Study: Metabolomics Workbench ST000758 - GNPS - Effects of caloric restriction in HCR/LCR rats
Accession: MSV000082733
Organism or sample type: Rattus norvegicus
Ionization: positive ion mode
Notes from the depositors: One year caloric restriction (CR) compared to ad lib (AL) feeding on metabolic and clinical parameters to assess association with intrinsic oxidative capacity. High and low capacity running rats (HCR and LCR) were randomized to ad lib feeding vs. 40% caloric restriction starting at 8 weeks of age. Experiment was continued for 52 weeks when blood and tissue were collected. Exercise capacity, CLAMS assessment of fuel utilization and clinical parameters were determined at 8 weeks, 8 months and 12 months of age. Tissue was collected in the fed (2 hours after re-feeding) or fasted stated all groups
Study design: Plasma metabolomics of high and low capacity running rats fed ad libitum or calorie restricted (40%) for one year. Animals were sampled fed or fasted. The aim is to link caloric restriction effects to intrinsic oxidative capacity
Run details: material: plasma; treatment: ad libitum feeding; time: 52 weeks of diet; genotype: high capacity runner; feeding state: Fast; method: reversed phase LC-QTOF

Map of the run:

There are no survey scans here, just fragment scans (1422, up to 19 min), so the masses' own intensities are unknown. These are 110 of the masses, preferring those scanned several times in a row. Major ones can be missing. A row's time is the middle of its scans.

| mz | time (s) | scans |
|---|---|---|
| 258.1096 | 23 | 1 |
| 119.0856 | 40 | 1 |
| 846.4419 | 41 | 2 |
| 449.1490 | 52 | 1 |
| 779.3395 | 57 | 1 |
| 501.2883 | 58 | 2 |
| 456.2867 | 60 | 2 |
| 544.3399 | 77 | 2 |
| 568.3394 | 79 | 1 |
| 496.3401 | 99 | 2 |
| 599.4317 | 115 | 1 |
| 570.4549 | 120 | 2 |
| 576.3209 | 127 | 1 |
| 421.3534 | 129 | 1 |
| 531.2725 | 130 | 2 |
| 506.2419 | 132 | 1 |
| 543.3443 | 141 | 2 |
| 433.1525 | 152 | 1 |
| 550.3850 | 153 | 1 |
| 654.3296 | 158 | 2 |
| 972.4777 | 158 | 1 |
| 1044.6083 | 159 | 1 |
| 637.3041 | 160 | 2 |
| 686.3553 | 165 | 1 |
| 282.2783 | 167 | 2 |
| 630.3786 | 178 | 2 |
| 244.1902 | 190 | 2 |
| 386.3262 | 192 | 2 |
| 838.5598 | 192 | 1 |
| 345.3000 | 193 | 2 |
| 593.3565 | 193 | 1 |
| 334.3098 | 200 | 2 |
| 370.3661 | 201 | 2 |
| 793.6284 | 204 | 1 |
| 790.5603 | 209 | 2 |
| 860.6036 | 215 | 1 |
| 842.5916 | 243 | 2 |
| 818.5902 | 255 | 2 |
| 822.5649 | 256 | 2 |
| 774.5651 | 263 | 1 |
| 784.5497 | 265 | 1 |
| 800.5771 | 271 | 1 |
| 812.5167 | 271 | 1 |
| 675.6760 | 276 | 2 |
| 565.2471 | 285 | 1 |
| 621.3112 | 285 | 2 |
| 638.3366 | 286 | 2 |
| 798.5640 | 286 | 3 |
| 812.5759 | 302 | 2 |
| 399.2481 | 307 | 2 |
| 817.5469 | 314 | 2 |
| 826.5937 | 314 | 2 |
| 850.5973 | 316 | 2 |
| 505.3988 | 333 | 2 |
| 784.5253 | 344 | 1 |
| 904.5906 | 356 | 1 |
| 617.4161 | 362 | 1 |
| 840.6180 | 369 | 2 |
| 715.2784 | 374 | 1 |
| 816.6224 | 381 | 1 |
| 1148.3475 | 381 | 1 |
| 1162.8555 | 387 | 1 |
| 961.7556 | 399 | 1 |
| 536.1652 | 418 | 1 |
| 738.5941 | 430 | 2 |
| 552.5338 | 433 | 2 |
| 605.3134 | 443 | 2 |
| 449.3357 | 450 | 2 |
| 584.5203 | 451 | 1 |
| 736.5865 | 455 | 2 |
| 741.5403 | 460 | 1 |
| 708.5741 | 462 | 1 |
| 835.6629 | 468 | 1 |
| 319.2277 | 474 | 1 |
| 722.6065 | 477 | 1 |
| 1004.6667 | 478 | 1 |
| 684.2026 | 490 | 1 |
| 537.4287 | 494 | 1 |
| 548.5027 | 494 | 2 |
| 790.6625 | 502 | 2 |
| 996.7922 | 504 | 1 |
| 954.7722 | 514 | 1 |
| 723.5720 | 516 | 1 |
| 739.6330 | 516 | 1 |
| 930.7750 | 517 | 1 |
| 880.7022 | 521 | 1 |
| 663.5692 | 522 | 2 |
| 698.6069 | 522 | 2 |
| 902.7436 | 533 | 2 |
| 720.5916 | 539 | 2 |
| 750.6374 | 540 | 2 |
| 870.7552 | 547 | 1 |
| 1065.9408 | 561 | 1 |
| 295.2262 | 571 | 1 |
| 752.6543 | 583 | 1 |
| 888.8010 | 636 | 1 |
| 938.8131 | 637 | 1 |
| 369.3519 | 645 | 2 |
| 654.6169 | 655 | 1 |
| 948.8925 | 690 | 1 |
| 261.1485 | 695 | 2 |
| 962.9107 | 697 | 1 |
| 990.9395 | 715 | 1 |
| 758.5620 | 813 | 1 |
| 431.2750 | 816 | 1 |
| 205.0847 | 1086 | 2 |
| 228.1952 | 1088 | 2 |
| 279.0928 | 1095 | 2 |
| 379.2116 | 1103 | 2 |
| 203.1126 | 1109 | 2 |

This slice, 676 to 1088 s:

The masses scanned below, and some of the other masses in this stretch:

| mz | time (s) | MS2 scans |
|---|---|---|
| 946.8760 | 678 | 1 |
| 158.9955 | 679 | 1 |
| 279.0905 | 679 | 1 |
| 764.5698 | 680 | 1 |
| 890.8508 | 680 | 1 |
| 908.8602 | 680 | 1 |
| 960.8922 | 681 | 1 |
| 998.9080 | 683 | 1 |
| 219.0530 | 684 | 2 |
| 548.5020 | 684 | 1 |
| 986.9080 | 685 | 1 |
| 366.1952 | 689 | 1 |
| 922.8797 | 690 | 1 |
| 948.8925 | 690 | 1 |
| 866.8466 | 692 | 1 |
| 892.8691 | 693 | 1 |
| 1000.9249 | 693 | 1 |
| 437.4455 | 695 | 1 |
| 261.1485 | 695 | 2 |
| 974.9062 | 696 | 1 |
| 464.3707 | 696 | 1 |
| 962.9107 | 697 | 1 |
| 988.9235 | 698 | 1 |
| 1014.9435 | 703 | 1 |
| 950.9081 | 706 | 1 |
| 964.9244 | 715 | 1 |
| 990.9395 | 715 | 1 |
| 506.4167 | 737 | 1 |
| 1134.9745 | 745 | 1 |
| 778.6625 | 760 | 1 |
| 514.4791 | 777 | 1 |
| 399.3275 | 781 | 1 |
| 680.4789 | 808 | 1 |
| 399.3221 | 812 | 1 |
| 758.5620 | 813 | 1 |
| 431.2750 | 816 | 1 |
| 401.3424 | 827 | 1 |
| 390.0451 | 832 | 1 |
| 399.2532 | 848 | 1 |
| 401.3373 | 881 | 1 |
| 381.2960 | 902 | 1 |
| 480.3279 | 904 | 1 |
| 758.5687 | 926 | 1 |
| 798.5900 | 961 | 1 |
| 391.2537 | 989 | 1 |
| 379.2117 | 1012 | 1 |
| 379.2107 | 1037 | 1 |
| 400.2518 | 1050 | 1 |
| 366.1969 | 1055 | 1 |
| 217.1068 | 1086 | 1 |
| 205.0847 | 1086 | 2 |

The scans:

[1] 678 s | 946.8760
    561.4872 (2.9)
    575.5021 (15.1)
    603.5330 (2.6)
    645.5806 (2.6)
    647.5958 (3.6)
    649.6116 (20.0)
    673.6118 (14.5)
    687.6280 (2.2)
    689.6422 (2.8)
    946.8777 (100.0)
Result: Level 3: TG 57:2 | C60H112O6 | [M+NH4]+. Only the total of carbons and double bonds is known.
Peak assignments:
- 946.8777 C60H116NO6+ precursor
- 689.6422 C45H85O4+
- 687.6280 C45H83O4+
- 673.6118 C44H81O4+
- 649.6116 C42H81O4+
- 647.5958 C42H79O4+
- 645.5806 C42H77O4+
- 603.5330 C39H71O4+
- 575.5021 C37H67O4+
- 561.4872 C36H65O4+

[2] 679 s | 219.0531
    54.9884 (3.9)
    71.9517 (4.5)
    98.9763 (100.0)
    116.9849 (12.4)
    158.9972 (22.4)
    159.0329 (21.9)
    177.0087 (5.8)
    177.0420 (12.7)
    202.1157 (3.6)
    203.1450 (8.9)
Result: Reads as metal adduct ion.

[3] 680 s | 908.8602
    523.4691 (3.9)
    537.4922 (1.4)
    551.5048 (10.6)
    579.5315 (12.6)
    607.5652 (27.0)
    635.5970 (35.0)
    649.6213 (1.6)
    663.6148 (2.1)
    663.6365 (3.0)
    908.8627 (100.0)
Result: [M+NH4]+ of TG 54:0, C57H110O6 (rule-based lipid annotation).
Peak assignments:
- 908.8627 C57H114NO6+ precursor
- 635.5970 C41H79O4+
- 607.5652 C39H75O4+
- 551.5048 C35H67O4+

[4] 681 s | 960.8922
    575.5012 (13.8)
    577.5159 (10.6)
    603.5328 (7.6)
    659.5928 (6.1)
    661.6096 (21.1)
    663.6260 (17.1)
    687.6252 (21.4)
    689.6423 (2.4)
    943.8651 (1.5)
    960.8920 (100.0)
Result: Level 3: TG 58:2 | C61H114O6 | [M+NH4]+.
Peak assignments:
- 960.8920 C61H118NO6+ precursor
- 689.6423 C45H85O4+
- 603.5328 C39H71O4+
- 575.5012 C37H67O4+

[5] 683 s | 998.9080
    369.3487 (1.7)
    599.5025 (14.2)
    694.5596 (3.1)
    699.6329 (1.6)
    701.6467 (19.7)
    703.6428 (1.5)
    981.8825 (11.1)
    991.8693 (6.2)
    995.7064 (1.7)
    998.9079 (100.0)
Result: triacylglycerol; TG 61:4; C64H116O6; [M+NH4]+.
Peak assignments:
- 998.9079 C64H120NO6+ precursor
- 981.8825 C64H117O6+ loss of NH3
- 701.6467 C46H85O4+
- 699.6329 C46H83O4+
- 599.5025 C39H67O4+

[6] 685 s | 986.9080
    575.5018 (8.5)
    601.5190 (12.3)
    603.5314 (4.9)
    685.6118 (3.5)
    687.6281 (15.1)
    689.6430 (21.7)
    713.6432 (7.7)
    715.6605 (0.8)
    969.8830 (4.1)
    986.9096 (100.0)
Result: Level 3: TG 60:3 | C63H116O6 | [M+NH4]+.
Peak assignments:
- 986.9096 C63H120NO6+ precursor
- 969.8830 C63H117O6+ loss of NH3
- 713.6432 C47H85O4+
- 689.6430 C45H85O4+
- 687.6281 C45H83O4+
- 685.6118 C45H81O4+
- 601.5190 C39H69O4+
- 575.5018 C37H67O4+

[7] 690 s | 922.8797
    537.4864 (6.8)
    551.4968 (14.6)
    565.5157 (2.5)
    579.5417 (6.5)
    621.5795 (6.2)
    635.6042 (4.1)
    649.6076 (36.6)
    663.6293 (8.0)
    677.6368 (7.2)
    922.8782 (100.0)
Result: Level 3: TG 55:0 | C58H112O6 | [M+NH4]+.
Peak assignments:
- 922.8782 C58H116NO6+ precursor
- 663.6293 C43H83O4+
- 621.5795 C40H77O4+
- 537.4864 C34H65O4+

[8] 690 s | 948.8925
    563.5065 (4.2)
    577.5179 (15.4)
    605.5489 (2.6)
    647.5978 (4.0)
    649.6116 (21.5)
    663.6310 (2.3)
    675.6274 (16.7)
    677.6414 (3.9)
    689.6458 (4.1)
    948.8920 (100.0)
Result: triacylglycerol; TG 57:1; C60H114O6; [M+NH4]+.
Peak assignments:
- 948.8920 C60H118NO6+ precursor
- 689.6458 C45H85O4+
- 675.6274 C44H83O4+
- 663.6310 C43H83O4+
- 649.6116 C42H81O4+
- 647.5978 C42H79O4+
- 605.5489 C39H73O4+
- 577.5179 C37H69O4+
- 563.5065 C36H67O4+

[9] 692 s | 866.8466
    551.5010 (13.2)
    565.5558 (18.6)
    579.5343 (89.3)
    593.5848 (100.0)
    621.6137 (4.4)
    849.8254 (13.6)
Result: Best ion formula, uncertain: C55H112NO5+.
Peak assignments:
- 849.8254 C55H109O5+ loss of NH3
- 593.5848 C39H77O3+
- 565.5558 C37H73O3+

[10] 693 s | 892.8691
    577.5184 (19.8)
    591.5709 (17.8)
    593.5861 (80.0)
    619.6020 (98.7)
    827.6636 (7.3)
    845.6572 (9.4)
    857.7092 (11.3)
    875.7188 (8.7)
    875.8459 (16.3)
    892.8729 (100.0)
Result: Best ion formula, uncertain: C57H114NO5+.
Peak assignments:
- 892.8729 C57H114NO5+ precursor
- 875.8459 C57H111O5+ loss of NH3
- 619.6020 C41H79O3+
- 593.5861 C39H77O3+
- 591.5709 C39H75O3+

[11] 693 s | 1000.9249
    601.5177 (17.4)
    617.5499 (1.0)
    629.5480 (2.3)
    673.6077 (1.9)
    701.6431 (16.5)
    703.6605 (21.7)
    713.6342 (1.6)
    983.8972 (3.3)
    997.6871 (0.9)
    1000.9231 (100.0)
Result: Lipid: TG 61:3 (C64H118O6, [M+NH4]+).
Peak assignments:
- 1000.9231 C64H122NO6+ precursor
- 983.8972 C64H119O6+ loss of NH3
- 703.6605 C46H87O4+
- 701.6431 C46H85O4+
- 629.5480 C41H73O4+
- 617.5499 C40H73O4+
- 601.5177 C39H69O4+

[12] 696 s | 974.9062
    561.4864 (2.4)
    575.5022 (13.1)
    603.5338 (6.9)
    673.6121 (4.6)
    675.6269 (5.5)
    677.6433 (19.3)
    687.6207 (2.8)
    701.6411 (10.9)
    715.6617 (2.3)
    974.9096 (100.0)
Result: triacylglycerol; TG 59:2; C62H116O6; [M+NH4]+.
Peak assignments:
- 974.9096 C62H120NO6+ precursor
- 715.6617 C47H87O4+
- 687.6207 C44H81NO4+•
- 677.6433 C44H85O4+
- 675.6269 C44H83O4+
- 673.6121 C44H81O4+
- 603.5338 C39H71O4+
- 575.5022 C37H67O4+
- 561.4864 C36H65O4+

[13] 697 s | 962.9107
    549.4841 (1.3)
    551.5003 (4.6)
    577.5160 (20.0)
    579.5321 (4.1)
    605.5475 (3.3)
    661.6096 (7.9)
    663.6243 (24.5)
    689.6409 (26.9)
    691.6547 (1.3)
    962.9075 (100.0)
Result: triacylglycerol; TG 58:1; C61H116O6; [M+NH4]+.

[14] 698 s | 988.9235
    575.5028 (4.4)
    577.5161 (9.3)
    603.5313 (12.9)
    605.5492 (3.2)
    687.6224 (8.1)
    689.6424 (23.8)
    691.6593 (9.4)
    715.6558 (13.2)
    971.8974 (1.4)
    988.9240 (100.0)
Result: [M+NH4]+ of TG 60:2, C63H118O6 (rule-based lipid annotation).
Peak assignments:
- 988.9240 C63H122NO6+ precursor
- 971.8974 C63H119O6+ loss of NH3
- 691.6593 C45H87O4+
- 689.6424 C45H85O4+
- 605.5492 C39H73O4+
- 575.5028 C37H67O4+

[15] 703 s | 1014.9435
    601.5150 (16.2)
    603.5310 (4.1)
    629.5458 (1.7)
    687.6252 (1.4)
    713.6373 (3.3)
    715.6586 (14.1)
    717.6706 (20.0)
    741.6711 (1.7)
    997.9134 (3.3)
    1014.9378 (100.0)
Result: triacylglycerol; TG 62:3; C65H120O6; [M+NH4]+.
Peak assignments:
- 1014.9378 C65H124NO6+ precursor
- 997.9134 C65H121O6+ loss of NH3
- 715.6586 C47H87O4+

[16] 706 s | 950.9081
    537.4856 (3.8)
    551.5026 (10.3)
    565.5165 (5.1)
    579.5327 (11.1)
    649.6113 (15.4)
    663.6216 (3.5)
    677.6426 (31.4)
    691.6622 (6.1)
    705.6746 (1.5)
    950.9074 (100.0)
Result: triacylglycerol; TG 57:0; C60H116O6; [M+NH4]+.
Peak assignments:
- 950.9074 C60H120NO6+ precursor
- 705.6746 C46H89O4+
- 691.6622 C45H87O4+
- 677.6426 C44H85O4+
- 649.6113 C42H81O4+
- 579.5327 C37H71O4+
- 551.5026 C35H67O4+

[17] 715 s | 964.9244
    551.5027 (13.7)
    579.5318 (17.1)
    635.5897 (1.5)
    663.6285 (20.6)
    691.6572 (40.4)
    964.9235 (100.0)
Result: Level 3: TG 58:0 | C61H118O6 | [M+NH4]+.
Peak assignments:
- 964.9235 C61H122NO6+ precursor
- 663.6285 C43H83O4+
- 551.5027 C35H67O4+

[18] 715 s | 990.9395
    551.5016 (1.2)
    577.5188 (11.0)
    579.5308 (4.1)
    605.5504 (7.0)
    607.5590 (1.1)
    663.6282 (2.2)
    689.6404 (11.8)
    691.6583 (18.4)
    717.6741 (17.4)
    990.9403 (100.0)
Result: triacylglycerol; TG 60:1; C63H120O6; [M+NH4]+.
Peak assignments:
- 990.9403 C63H124NO6+ precursor
- 717.6741 C47H89O4+
- 691.6583 C45H87O4+
- 663.6282 C43H83O4+
- 605.5504 C39H73O4+
- 577.5188 C37H69O4+
- 551.5016 C35H67O4+

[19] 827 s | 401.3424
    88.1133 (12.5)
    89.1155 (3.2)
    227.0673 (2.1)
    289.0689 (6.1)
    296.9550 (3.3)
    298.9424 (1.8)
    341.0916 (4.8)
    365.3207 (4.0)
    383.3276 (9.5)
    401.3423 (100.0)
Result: Best ion formula, uncertain: C27H45O2+.

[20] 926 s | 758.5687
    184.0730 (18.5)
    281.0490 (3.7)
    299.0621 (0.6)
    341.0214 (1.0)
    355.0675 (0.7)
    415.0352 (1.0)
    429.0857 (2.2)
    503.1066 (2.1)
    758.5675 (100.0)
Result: Lipid: PC 34:2 (C42H80NO8P, [M+H]+).
Peak assignments:
- 758.5675 C42H81NO8P+ precursor
- 184.0730 C5H15NO4P+

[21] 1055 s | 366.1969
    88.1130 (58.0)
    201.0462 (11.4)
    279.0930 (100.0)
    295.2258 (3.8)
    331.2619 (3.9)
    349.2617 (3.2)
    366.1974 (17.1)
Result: Fragments with one fitting formula: 88.1130 C5H14N+. Formula candidates: C25H24N3+ 0.19.

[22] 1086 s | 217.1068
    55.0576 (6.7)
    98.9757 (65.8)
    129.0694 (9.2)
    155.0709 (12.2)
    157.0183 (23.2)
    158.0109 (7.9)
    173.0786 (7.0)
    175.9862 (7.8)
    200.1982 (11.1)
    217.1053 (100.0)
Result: Fragments with one fitting formula: 155.0709 C8H11O3+.

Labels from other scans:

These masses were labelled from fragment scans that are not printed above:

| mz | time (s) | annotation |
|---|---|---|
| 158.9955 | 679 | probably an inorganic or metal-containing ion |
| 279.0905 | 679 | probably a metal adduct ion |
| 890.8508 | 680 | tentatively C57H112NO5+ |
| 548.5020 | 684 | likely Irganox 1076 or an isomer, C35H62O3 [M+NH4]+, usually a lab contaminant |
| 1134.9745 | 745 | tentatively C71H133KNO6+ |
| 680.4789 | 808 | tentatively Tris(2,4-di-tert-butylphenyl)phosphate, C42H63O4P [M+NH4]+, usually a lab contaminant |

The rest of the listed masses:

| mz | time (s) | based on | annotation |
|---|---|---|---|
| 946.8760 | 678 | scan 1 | TG 57:2, C60H112O6 [M+NH4]+ |
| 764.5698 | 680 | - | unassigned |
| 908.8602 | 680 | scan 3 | TG 54:0, C57H110O6 [M+NH4]+ |
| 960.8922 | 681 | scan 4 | TG 58:2, C61H114O6 [M+NH4]+ |
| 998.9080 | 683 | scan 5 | TG 61:4, C64H116O6 [M+NH4]+ |
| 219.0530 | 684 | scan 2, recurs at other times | probably a metal adduct ion (perhaps background, or a peak's tail) |
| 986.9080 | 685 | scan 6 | TG 60:3, C63H116O6 [M+NH4]+ |
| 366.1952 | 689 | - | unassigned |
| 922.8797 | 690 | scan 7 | TG 55:0, C58H112O6 [M+NH4]+ |
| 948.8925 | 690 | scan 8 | TG 57:1, C60H114O6 [M+NH4]+ |
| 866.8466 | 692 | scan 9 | tentatively C55H112NO5+ |
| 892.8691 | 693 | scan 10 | tentatively C57H114NO5+ |
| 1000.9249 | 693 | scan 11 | TG 61:3, C64H118O6 [M+NH4]+ |
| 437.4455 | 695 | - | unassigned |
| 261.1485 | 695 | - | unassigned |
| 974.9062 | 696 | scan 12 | TG 59:2, C62H116O6 [M+NH4]+ |
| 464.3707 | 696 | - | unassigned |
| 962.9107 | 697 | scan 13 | TG 58:1, C61H116O6 [M+NH4]+ |
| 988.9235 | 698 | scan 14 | TG 60:2, C63H118O6 [M+NH4]+ |
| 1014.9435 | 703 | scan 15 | TG 62:3, C65H120O6 [M+NH4]+ |
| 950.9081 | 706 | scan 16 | TG 57:0, C60H116O6 [M+NH4]+ |
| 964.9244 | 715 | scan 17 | TG 58:0, C61H118O6 [M+NH4]+ |
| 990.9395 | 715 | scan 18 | TG 60:1, C63H120O6 [M+NH4]+ |
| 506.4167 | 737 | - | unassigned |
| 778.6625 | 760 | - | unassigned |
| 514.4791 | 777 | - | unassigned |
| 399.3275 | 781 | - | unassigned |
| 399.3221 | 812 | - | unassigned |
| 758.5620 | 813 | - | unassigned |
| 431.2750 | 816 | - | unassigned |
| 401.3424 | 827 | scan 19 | tentatively C27H45O2+ |
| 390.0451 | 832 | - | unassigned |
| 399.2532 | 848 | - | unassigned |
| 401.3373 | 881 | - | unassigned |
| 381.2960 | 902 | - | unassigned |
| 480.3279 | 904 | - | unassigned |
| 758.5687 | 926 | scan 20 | PC 34:2, C42H80NO8P [M+H]+ |
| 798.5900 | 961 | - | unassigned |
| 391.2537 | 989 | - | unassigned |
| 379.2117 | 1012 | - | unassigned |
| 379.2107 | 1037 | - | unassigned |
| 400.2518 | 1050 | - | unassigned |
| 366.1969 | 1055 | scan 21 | unassigned |
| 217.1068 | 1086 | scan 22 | unassigned |
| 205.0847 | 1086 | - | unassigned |